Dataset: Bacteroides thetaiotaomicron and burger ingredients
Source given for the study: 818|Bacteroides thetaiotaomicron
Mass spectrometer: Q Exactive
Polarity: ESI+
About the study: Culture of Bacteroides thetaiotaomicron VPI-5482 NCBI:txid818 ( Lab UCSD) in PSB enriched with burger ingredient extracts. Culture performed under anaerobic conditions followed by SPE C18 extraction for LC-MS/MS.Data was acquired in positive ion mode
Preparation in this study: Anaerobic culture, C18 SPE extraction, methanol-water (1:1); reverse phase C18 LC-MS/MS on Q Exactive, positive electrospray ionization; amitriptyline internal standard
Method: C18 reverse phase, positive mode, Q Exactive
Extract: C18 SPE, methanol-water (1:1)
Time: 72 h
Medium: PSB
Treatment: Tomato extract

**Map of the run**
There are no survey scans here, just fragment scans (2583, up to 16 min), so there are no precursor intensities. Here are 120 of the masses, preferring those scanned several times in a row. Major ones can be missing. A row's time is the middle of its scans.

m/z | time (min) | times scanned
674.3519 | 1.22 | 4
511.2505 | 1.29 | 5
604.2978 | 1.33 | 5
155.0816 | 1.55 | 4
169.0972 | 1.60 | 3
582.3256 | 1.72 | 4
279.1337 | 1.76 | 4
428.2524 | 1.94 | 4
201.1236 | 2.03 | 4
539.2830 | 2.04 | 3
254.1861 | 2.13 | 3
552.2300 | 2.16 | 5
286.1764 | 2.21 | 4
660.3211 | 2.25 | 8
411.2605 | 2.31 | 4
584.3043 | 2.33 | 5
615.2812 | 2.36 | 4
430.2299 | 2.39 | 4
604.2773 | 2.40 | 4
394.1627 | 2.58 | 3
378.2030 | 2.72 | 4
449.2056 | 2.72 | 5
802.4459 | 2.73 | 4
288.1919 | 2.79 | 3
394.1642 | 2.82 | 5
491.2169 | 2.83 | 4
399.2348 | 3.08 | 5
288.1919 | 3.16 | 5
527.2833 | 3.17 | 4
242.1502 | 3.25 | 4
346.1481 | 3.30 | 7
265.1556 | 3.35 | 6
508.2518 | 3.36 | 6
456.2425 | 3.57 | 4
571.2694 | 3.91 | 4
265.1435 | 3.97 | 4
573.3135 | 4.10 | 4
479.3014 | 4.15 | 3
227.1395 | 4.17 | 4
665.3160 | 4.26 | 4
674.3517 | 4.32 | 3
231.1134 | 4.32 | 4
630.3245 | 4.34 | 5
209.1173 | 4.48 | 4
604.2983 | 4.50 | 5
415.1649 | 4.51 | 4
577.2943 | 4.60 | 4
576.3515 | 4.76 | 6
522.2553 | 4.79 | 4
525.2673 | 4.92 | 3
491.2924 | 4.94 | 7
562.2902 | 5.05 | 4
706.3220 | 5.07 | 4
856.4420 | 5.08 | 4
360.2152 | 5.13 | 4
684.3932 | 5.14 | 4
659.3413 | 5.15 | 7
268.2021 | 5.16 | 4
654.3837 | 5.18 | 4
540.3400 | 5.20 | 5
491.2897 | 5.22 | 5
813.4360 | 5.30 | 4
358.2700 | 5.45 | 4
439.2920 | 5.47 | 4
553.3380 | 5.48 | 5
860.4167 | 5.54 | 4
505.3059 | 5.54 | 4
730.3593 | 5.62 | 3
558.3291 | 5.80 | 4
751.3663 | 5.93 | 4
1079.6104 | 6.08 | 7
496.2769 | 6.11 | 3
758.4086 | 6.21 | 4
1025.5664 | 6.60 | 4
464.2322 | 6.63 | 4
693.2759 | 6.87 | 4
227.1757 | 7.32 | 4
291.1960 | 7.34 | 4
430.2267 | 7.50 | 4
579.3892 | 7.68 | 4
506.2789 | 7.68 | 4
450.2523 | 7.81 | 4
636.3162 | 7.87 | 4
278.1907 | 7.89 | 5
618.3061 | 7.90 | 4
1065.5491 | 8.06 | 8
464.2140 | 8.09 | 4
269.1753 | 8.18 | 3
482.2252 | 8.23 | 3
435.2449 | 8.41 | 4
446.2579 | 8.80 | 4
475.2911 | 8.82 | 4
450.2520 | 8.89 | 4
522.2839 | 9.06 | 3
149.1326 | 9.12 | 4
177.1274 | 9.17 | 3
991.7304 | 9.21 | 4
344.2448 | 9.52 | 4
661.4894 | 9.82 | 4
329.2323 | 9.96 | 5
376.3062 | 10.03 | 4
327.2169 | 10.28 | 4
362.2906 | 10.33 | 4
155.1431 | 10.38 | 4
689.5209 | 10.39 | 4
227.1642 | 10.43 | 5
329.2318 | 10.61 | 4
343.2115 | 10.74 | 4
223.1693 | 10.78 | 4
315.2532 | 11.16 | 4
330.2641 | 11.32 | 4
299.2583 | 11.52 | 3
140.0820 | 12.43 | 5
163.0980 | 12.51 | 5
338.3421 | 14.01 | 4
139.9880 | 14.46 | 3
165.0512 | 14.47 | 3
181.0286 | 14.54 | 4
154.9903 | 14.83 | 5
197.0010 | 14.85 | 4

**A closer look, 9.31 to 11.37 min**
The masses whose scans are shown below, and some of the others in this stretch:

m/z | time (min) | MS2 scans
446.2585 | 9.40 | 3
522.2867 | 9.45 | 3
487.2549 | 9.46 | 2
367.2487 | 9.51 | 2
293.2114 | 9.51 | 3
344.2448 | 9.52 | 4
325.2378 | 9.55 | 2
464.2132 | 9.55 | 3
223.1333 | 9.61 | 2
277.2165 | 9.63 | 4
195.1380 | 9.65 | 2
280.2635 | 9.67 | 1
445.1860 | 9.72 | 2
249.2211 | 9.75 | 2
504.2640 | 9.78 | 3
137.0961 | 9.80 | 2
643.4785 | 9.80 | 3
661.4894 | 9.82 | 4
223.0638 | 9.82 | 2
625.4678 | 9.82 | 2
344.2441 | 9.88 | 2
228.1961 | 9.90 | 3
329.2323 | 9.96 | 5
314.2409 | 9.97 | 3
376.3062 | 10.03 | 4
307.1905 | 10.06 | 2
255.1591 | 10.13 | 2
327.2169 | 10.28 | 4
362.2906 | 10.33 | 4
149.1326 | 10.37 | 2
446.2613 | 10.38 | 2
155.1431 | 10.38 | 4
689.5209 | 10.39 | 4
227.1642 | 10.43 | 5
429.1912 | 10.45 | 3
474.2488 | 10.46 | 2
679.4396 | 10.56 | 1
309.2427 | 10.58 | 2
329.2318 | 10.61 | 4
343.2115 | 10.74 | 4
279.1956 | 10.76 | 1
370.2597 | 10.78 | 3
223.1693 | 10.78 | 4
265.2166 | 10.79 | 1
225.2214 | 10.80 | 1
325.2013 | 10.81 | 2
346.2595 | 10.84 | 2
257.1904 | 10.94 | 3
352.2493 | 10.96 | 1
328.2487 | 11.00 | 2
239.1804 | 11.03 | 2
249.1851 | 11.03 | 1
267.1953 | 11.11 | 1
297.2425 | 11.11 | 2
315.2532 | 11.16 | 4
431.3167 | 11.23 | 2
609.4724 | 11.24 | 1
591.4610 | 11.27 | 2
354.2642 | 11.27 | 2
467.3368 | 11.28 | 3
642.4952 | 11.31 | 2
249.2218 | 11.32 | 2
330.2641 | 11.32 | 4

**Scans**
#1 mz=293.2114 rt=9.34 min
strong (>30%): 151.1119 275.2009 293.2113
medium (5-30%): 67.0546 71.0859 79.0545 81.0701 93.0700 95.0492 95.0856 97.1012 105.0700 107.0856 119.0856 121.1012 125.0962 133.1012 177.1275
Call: The ion is C18H29O3+. Possibly formed in the source. Confidence 1.00.
Peak formulas, by exact mass: 293.2113 precursor; 275.2009 C18H27O2+ (H2O lost); 177.1275 C12H17O+; 151.1119 C10H15O+; 133.1012 C10H13+; 125.0962 C8H13O+; 121.1012 C9H13+; 119.0856 C9H11+; 107.0856 C8H11+; 105.0700 C8H9+; 97.1012 C7H13+; 95.0856 C7H11+; 95.0492 C6H7O+; 93.0700 C7H9+; 81.0701 C6H9+; 79.0545 C6H7+; 71.0859 C5H11+; 67.0546 C5H7+

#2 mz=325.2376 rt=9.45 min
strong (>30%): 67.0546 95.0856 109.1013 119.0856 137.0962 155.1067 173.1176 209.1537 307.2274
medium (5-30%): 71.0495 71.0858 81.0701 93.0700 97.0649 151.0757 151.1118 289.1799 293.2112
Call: The ion is C19H33O4+. Confidence 1.00.
Peak formulas, by exact mass: 307.2274 C19H31O3+ (H2O lost); 293.2112 C18H29O3+ (CH4O lost); 209.1537 C13H21O2+; 173.1176 C9H17O3+; 155.1067 C9H15O2+; 151.1118 C10H15O+; 151.0757 C9H11O2+; 137.0962 C9H13O+; 119.0856 C9H11+; 109.1013 C8H13+; 97.0649 C6H9O+; 95.0856 C7H11+; 93.0700 C7H9+; 81.0701 C6H9+; 71.0858 C5H11+; 71.0495 C4H7O+; 67.0546 C5H7+

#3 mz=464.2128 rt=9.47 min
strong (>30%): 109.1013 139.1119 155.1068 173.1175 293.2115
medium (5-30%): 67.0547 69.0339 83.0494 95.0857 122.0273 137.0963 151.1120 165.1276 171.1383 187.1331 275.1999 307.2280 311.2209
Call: Formula C20H30O11 ([M+NH4]+), rings plus double bonds: 6. No structure assigned.
Peak formulas, by exact mass: 311.2209 C18H31O4+; 293.2115 C18H29O3+; 275.1999 C18H27O2+; 187.1331 C10H19O3+; 173.1175 C9H17O3+; 171.1383 C10H19O2+; 165.1276 C11H17O+; 155.1068 C9H15O2+; 151.1120 C10H15O+; 139.1119 C9H15O+; 137.0963 C9H13O+; 109.1013 C8H13+; 95.0857 C7H11+; 83.0494 C5H7O+; 69.0339 C4H5O+; 67.0547 C5H7+

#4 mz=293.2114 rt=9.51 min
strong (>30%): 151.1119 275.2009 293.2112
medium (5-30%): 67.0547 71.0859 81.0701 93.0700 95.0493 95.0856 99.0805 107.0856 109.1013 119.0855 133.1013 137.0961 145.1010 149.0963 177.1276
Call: The ion is C18H29O3+. Confidence 1.00.
Peak formulas, by exact mass: 293.2112 precursor; 275.2009 C18H27O2+ (H2O lost); 177.1276 C12H17O+; 151.1119 C10H15O+; 149.0963 C10H13O+; 145.1010 C11H13+; 137.0961 C9H13O+; 133.1013 C10H13+; 119.0855 C9H11+; 109.1013 C8H13+; 107.0856 C8H11+; 99.0805 C6H11O+; 95.0856 C7H11+; 95.0493 C6H7O+; 93.0700 C7H9+; 81.0701 C6H9+; 71.0859 C5H11+; 67.0547 C5H7+

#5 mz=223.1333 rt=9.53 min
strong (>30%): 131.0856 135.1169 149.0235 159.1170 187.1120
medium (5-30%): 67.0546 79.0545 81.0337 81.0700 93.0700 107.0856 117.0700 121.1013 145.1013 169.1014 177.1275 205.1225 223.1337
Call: The ion is C13H19O3+. Confidence 0.97.
Peak formulas, by exact mass: 223.1337 precursor; 205.1225 C13H17O2+ (H2O lost); 187.1120 C13H15O+ (2 H2O lost); 177.1275 C12H17O+ (CH2O2 lost); 169.1014 C13H13+ (3 H2O lost); 159.1170 C12H15+ (CH2O2 + H2O lost); 145.1013 C11H13+ (C2H6O3 lost); 135.1169 C10H15+ (C3H4O3 lost); 131.0856 C10H11+ (C3H8O3 lost); 121.1013 C9H13+; 117.0700 C9H9+; 107.0856 C8H11+; 93.0700 C7H9+; 81.0700 C6H9+; 81.0337 C5H5O+; 79.0545 C6H7+; 67.0546 C5H7+

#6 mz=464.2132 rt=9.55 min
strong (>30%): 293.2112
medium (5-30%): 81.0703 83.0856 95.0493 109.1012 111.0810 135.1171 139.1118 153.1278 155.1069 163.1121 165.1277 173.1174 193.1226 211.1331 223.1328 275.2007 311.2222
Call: Ion C20H34NO11+; neutral C20H30O11, RDBE 6; structure open.
Peak formulas, by exact mass: 311.2222 C18H31O4+; 293.2112 C18H29O3+; 275.2007 C18H27O2+; 223.1328 C13H19O3+; 211.1331 C12H19O3+; 193.1226 C12H17O2+; 173.1174 C9H17O3+; 165.1277 C11H17O+; 163.1121 C11H15O+; 155.1069 C9H15O2+; 153.1278 C10H17O+; 139.1118 C9H15O+; 135.1171 C10H15+; 111.0810 C7H11O+; 109.1012 C8H13+; 95.0493 C6H7O+; 83.0856 C6H11+; 81.0703 C6H9+

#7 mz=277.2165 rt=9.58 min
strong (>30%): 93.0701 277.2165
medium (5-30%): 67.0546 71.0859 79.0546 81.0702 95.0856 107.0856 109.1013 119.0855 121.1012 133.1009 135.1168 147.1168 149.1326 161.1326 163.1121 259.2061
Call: The ion is C18H29O2+. Confidence 1.00.
Peak formulas, by exact mass: 277.2165 precursor; 259.2061 C18H27O+ (H2O lost); 163.1121 C11H15O+; 161.1326 C12H17+; 149.1326 C11H17+; 147.1168 C11H15+; 135.1168 C10H15+; 133.1009 C10H13+; 121.1012 C9H13+; 119.0855 C9H11+; 109.1013 C8H13+; 107.0856 C8H11+; 95.0856 C7H11+; 93.0701 C7H9+; 81.0702 C6H9+; 79.0546 C6H7+; 71.0859 C5H11+; 67.0546 C5H7+

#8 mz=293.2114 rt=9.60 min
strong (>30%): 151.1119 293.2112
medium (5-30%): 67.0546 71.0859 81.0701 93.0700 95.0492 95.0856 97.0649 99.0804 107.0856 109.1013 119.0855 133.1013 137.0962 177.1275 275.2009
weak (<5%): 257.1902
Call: The ion is C18H29O3+. Confidence 1.00.
Peak formulas, by exact mass: 293.2112 precursor; 275.2009 C18H27O2+ (H2O lost); 257.1902 C18H25O+ (2 H2O lost); 177.1275 C12H17O+; 151.1119 C10H15O+; 137.0962 C9H13O+; 133.1013 C10H13+; 119.0855 C9H11+; 109.1013 C8H13+; 107.0856 C8H11+; 99.0804 C6H11O+; 97.0649 C6H9O+; 95.0856 C7H11+; 95.0492 C6H7O+; 93.0700 C7H9+; 81.0701 C6H9+; 71.0859 C5H11+; 67.0546 C5H7+

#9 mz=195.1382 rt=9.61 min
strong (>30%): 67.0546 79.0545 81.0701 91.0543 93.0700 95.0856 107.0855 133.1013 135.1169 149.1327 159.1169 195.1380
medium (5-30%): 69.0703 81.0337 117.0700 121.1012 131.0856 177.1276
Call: The ion is C12H19O2+. Confidence 1.00.
Peak formulas, by exact mass: 195.1380 precursor; 177.1276 C12H17O+ (H2O lost); 159.1169 C12H15+ (2 H2O lost); 149.1327 C11H17+ (CH2O2 lost); 135.1169 C10H15+ (C2H4O2 lost); 133.1013 C10H13+ (C2H6O2 lost); 131.0856 C10H11+; 121.1012 C9H13+ (C3H6O2 lost); 117.0700 C9H9+; 107.0855 C8H11+ (C4H8O2 lost); 95.0856 C7H11+; 93.0700 C7H9+; 91.0543 C7H7+; 81.0701 C6H9+; 81.0337 C5H5O+; 79.0545 C6H7+; 69.0703 C5H9+; 67.0546 C5H7+

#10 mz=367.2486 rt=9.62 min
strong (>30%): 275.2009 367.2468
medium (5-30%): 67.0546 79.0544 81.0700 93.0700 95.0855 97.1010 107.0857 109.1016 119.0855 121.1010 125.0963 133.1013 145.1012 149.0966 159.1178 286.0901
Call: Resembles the [M+H-H2O]+ spectrum of FA 18:2;O3 (m/z 311.2217); the precursor differs by +C3H4O. Ion formula C21H35O5+. Treat the relationship as a lead only.
Peak formulas, by exact mass: 367.2468 precursor; 275.2009 C18H27O2+ (C3H8O3 lost); 159.1178 C12H15+; 149.0966 C10H13O+; 145.1012 C11H13+; 133.1013 C10H13+; 125.0963 C8H13O+; 121.1010 C9H13+; 119.0855 C9H11+; 109.1016 C8H13+; 107.0857 C8H11+; 97.1010 C7H13+; 95.0855 C7H11+; 93.0700 C7H9+; 81.0700 C6H9+; 79.0544 C6H7+; 67.0546 C5H7+

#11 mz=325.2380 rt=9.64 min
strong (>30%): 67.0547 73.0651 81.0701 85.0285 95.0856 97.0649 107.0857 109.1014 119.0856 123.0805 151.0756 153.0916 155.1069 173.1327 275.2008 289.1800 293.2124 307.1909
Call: The ion is C19H33O4+. Confidence 0.96.
Peak formulas, by exact mass: 293.2124 C18H29O3+ (CH4O lost); 275.2008 C18H27O2+; 173.1327 C13H17+; 155.1069 C9H15O2+; 153.0916 C9H13O2+; 151.0756 C9H11O2+; 123.0805 C8H11O+; 119.0856 C9H11+; 109.1014 C8H13+; 107.0857 C8H11+; 97.0649 C6H9O+; 95.0856 C7H11+; 85.0285 C4H5O2+; 81.0701 C6H9+; 73.0651 C4H9O+; 67.0547 C5H7+

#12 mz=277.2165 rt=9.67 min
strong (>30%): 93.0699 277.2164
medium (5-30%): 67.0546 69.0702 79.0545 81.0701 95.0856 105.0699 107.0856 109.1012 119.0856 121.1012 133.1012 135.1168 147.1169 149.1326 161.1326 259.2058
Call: The ion is C18H29O2+. Confidence 1.00.
Peak formulas, by exact mass: 277.2164 precursor; 259.2058 C18H27O+ (H2O lost); 161.1326 C12H17+; 149.1326 C11H17+; 147.1169 C11H15+; 135.1168 C10H15+; 133.1012 C10H13+; 121.1012 C9H13+; 119.0856 C9H11+; 109.1012 C8H13+; 107.0856 C8H11+; 105.0699 C8H9+; 95.0856 C7H11+; 93.0699 C7H9+; 81.0701 C6H9+; 79.0545 C6H7+; 69.0702 C5H9+; 67.0546 C5H7+

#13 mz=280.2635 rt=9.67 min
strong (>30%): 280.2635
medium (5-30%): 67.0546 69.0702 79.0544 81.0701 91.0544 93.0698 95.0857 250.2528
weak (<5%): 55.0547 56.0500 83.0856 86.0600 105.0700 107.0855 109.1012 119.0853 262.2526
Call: The ion is C18H34NO+. Confidence 0.99.
Peak formulas, by exact mass: 280.2635 precursor; 262.2526 C18H32N+ (H2O lost); 250.2528 C17H32N+ (CH2O lost); 119.0853 C9H11+; 109.1012 C8H13+; 107.0855 C8H11+; 105.0700 C8H9+; 95.0857 C7H11+; 93.0698 C7H9+; 91.0544 C7H7+; 86.0600 C4H8NO+; 83.0856 C6H11+; 81.0701 C6H9+; 79.0544 C6H7+; 69.0702 C5H9+; 67.0546 C5H7+; 56.0500 C3H6N+; 55.0547 C4H7+

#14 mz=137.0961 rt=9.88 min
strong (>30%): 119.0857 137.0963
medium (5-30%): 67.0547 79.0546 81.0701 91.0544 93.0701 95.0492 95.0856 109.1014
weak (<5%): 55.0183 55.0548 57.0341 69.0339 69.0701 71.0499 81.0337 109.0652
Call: The ion is C9H13O+. Confidence 0.99.
Peak formulas, by exact mass: 137.0963 precursor; 119.0857 C9H11+ (H2O lost); 109.1014 C8H13+ (CO lost); 109.0652 C7H9O+ (C2H4 lost); 95.0856 C7H11+ (C2H2O lost); 95.0492 C6H7O+ (C3H6 lost); 93.0701 C7H9+ (C2H4O lost); 91.0544 C7H7+ (C2H6O lost); 81.0701 C6H9+ (C3H4O lost); 81.0337 C5H5O+ (C4H8 lost); 79.0546 C6H7+ (C3H6O lost); 69.0701 C5H9+ (C4H4O lost); 69.0339 C4H5O+ (C5H8 lost); 67.0547 C5H7+ (C4H6O lost); 57.0341 C3H5O+ (C6H8 lost); 55.0548 C4H7+ (C5H6O lost); 55.0183 C3H3O+ (C6H10 lost)

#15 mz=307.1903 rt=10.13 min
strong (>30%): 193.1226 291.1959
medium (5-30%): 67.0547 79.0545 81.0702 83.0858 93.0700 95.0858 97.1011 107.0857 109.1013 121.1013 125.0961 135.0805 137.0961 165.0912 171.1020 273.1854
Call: The ion is C18H27O4+. Confidence 0.96.
Peak formulas, by exact mass: 193.1226 C12H17O2+; 171.1020 C9H15O3+; 165.0912 C10H13O2+; 137.0961 C9H13O+; 135.0805 C9H11O+; 125.0961 C8H13O+; 121.1013 C9H13+; 109.1013 C8H13+; 107.0857 C8H11+; 97.1011 C7H13+; 95.0858 C7H11+; 93.0700 C7H9+; 83.0858 C6H11+; 81.0702 C6H9+; 79.0545 C6H7+; 67.0547 C5H7+

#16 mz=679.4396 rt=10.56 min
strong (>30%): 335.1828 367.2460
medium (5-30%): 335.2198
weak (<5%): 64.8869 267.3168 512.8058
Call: Formula candidates: C36H64NaO10+ 0.46.

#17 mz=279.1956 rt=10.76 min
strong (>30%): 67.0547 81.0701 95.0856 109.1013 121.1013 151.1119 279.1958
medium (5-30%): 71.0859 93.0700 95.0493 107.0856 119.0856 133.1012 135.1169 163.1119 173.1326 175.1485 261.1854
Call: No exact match. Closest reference: FA 18:3;O ([M+H]+ 295.2268), shifted by -16.0313 (-CH4). So [M+H]+ of C17H26O3. The link is tentative.
Peak formulas, by exact mass: 279.1958 precursor; 261.1854 C17H25O2+ (H2O lost); 163.1119 C11H15O+; 151.1119 C10H15O+; 135.1169 C10H15+; 133.1012 C10H13+; 121.1013 C9H13+; 119.0856 C9H11+; 109.1013 C8H13+; 107.0856 C8H11+; 95.0856 C7H11+; 95.0493 C6H7O+; 93.0700 C7H9+; 81.0701 C6H9+; 71.0859 C5H11+; 67.0547 C5H7+

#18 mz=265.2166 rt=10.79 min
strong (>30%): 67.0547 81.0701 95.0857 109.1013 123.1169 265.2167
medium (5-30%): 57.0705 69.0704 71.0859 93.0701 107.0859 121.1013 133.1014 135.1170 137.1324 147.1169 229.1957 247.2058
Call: A weak lead: FA 16:3 methyl ester, C17H28O2, [M+H]+. Confidence 0.57.
Peak formulas, by exact mass: 265.2167 precursor; 247.2058 C17H27O+ (H2O lost); 229.1957 C17H25+ (2 H2O lost); 147.1169 C11H15+; 137.1324 C10H17+; 135.1170 C10H15+; 133.1014 C10H13+; 123.1169 C9H15+; 121.1013 C9H13+; 109.1013 C8H13+; 107.0859 C8H11+; 95.0857 C7H11+; 93.0701 C7H9+; 81.0701 C6H9+; 71.0859 C5H11+; 69.0704 C5H9+; 67.0547 C5H7+; 57.0705 C4H9+

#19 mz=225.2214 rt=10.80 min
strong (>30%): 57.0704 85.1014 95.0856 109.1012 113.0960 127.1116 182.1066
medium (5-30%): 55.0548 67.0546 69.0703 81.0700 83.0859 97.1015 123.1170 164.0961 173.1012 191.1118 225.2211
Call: The ion is C15H29O+. Confidence 0.99.
Peak formulas, by exact mass: 225.2211 precursor; 127.1116 C8H15O+ (C7H14 lost); 123.1170 C9H15+; 113.0960 C7H13O+; 109.1012 C8H13+; 97.1015 C7H13+; 95.0856 C7H11+; 85.1014 C6H13+; 83.0859 C6H11+; 81.0700 C6H9+; 69.0703 C5H9+; 67.0546 C5H7+; 57.0704 C4H9+; 55.0548 C4H7+

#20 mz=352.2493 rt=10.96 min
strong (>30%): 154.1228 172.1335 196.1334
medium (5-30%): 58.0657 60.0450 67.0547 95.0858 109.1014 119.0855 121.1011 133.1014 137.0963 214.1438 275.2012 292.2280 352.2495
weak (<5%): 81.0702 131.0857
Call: Ion formula probably C20H34NO4+. This ion alone may not settle the call. Confidence 0.50.
Peak formulas, by exact mass: 352.2495 precursor; 292.2280 C18H30NO2+ (C2H4O2 lost); 275.2012 C18H27O2+ (C2H7NO2 lost); 214.1438 C11H20NO3+; 196.1334 C11H18NO2+; 172.1335 C9H18NO2+; 154.1228 C9H16NO+; 137.0963 C9H13O+; 133.1014 C10H13+; 131.0857 C10H11+; 121.1011 C9H13+; 119.0855 C9H11+; 109.1014 C8H13+; 95.0858 C7H11+; 81.0702 C6H9+; 67.0547 C5H7+; 60.0450 C2H6NO+; 58.0657 C3H8N+

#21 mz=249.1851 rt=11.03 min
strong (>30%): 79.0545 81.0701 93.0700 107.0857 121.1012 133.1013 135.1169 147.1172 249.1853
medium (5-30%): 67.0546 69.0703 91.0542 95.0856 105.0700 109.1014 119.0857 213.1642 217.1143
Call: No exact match. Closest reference: FA 18:3;O ([M+H-H2O]+ 277.2162), shifted by -28.0313 (-C2H4). That gives C16H25O2+. The link is tentative.
Peak formulas, by exact mass: 249.1853 precursor; 213.1642 C16H21+ (2 H2O lost); 147.1172 C11H15+; 135.1169 C10H15+; 133.1013 C10H13+; 121.1012 C9H13+; 119.0857 C9H11+; 109.1014 C8H13+; 107.0857 C8H11+; 105.0700 C8H9+; 95.0856 C7H11+; 93.0700 C7H9+; 91.0542 C7H7+; 81.0701 C6H9+; 79.0545 C6H7+; 69.0703 C5H9+; 67.0546 C5H7+

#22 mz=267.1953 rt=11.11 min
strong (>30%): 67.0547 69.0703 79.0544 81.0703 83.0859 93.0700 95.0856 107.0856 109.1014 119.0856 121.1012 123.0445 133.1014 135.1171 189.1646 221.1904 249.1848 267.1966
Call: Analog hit: FA 18:2;O | [M+H]+ | delta -30.0470 | -C2H6. Ion C16H27O3+, neutral C16H26O3. The scaffold is a hypothesis.
Peak formulas, by exact mass: 267.1966 precursor; 249.1848 C16H25O2+ (H2O lost); 135.1171 C10H15+; 133.1014 C10H13+; 121.1012 C9H13+; 119.0856 C9H11+; 109.1014 C8H13+; 107.0856 C8H11+; 95.0856 C7H11+; 93.0700 C7H9+; 83.0859 C6H11+; 81.0703 C6H9+; 79.0544 C6H7+; 69.0703 C5H9+; 67.0547 C5H7+

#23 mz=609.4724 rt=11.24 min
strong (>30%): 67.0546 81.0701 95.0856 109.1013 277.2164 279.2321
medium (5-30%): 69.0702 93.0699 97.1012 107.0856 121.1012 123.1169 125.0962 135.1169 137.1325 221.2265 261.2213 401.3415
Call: The ion is C36H65O7+. This ion alone may not settle the call. Confidence 0.91.
Peak formulas, by exact mass: 401.3415 C27H45O2+; 279.2321 C18H31O2+; 277.2164 C18H29O2+; 261.2213 C18H29O+; 221.2265 C16H29+; 137.1325 C10H17+; 135.1169 C10H15+; 125.0962 C8H13O+; 123.1169 C9H15+; 121.1012 C9H13+; 109.1013 C8H13+; 107.0856 C8H11+; 97.1012 C7H13+; 95.0856 C7H11+; 93.0699 C7H9+; 81.0701 C6H9+; 69.0702 C5H9+; 67.0546 C5H7+

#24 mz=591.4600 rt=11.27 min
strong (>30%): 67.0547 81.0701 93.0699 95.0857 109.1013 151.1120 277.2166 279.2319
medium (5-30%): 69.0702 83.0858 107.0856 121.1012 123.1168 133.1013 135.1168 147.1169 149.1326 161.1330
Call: The ion is C36H63O6+. Confidence 0.99.
Peak formulas, by exact mass: 279.2319 C18H31O2+; 277.2166 C18H29O2+; 161.1330 C12H17+; 151.1120 C10H15O+; 149.1326 C11H17+; 147.1169 C11H15+; 135.1168 C10H15+; 133.1013 C10H13+; 123.1168 C9H15+; 121.1012 C9H13+; 109.1013 C8H13+; 107.0856 C8H11+; 95.0857 C7H11+; 93.0699 C7H9+; 83.0858 C6H11+; 81.0701 C6H9+; 69.0702 C5H9+; 67.0547 C5H7+

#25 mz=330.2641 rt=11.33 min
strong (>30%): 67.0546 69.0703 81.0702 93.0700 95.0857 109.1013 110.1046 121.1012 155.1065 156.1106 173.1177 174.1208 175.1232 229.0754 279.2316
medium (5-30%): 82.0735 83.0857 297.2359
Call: Ion C18H36NO4+, likely [M+NH4]+ of C18H32O4; structure open. Confidence 0.84.
Peak formulas, by exact mass: 173.1177 C9H17O3+; 155.1065 C9H15O2+; 121.1012 C9H13+; 109.1013 C8H13+; 95.0857 C7H11+; 93.0700 C7H9+; 83.0857 C6H11+; 81.0702 C6H9+; 69.0703 C5H9+; 67.0546 C5H7+

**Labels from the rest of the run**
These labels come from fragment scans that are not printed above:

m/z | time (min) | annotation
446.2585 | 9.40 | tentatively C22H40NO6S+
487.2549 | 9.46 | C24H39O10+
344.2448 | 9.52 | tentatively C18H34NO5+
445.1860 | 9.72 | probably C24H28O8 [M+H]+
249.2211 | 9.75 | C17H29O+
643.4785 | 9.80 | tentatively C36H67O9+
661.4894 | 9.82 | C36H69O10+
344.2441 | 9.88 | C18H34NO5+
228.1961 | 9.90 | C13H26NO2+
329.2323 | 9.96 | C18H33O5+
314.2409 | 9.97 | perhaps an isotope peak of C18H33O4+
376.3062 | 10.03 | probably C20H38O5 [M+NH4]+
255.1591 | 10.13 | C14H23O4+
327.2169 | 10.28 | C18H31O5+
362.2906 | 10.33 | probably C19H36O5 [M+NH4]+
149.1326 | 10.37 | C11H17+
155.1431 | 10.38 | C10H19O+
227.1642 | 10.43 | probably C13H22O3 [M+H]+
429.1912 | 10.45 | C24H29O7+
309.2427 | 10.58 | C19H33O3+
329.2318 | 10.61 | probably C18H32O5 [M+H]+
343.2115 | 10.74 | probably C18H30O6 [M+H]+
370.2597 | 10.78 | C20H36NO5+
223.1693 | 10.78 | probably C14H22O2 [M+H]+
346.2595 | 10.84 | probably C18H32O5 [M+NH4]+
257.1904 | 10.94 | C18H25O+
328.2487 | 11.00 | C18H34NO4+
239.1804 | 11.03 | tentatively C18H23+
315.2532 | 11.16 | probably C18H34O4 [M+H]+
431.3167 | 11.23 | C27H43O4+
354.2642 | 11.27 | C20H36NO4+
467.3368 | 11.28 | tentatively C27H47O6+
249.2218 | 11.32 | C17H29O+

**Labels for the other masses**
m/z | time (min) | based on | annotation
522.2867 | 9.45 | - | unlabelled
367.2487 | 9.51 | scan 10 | C21H35O5+
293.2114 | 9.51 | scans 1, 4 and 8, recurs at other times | C18H29O3+ (perhaps background, or a peak's tail)
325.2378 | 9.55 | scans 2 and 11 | C19H33O4+
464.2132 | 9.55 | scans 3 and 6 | probably C20H30O11 [M+NH4]+
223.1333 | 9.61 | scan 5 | C13H19O3+
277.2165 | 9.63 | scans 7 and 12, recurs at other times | C18H29O2+ (perhaps background, or a peak's tail)
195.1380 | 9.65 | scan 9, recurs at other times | C12H19O2+ (perhaps background, or a peak's tail)
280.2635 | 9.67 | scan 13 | C18H34NO+
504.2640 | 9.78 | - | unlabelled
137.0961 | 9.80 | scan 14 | C9H13O+
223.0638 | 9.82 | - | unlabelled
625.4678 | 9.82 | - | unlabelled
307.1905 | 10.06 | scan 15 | C18H27O4+
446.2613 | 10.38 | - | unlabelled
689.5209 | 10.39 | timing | probably [2M+H]+ of the molecule that gives 362.2906 (C19H36O5)
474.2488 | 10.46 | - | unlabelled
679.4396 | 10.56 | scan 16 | unlabelled
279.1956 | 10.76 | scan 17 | probably C17H26O3 [M+H]+
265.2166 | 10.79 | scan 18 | tentatively FA 16:3 methyl ester, C17H28O2 [M+H]+
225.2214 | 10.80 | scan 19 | C15H29O+
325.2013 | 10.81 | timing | probably [M+H-H2O]+ of the molecule that gives 343.2115 (C18H30O6)
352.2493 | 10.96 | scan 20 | tentatively C20H34NO4+
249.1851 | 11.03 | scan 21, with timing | probably [M+H-H2O]+ of the molecule that gives 267.1953 (C16H26O3)
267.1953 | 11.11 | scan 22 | probably C16H26O3 [M+H]+
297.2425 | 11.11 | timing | probably [M+H-H2O]+ of the molecule that gives 315.2532 (C18H34O4)
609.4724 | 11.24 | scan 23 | probably C36H65O7+
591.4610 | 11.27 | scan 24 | C36H63O6+
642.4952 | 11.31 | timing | probably [2M+NH4]+ of the molecule that gives 330.2641 (C18H32O4)
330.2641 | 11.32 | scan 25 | probably C18H32O4 [M+NH4]+

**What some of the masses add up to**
- At 10.33 min, 2 masses probably come from one molecule, C19H36O5: 362.2906 [M+NH4]+ and 689.5209 [2M+H]+.
- At 10.74 min, 2 masses probably come from one molecule, C18H30O6: 343.2115 [M+H]+ and 325.2013 [M+H-H2O]+.
- At 11.11 min, 2 masses probably come from one molecule, C16H26O3: 267.1953 [M+H]+ and 249.1851 [M+H-H2O]+.
- At 11.16 min, 2 masses probably come from one molecule, C18H34O4: 315.2532 [M+H]+ and 297.2425 [M+H-H2O]+.
- At 11.32 min, 2 masses probably come from one molecule, C18H32O4: 330.2641 [M+NH4]+ and 642.4952 [2M+NH4]+.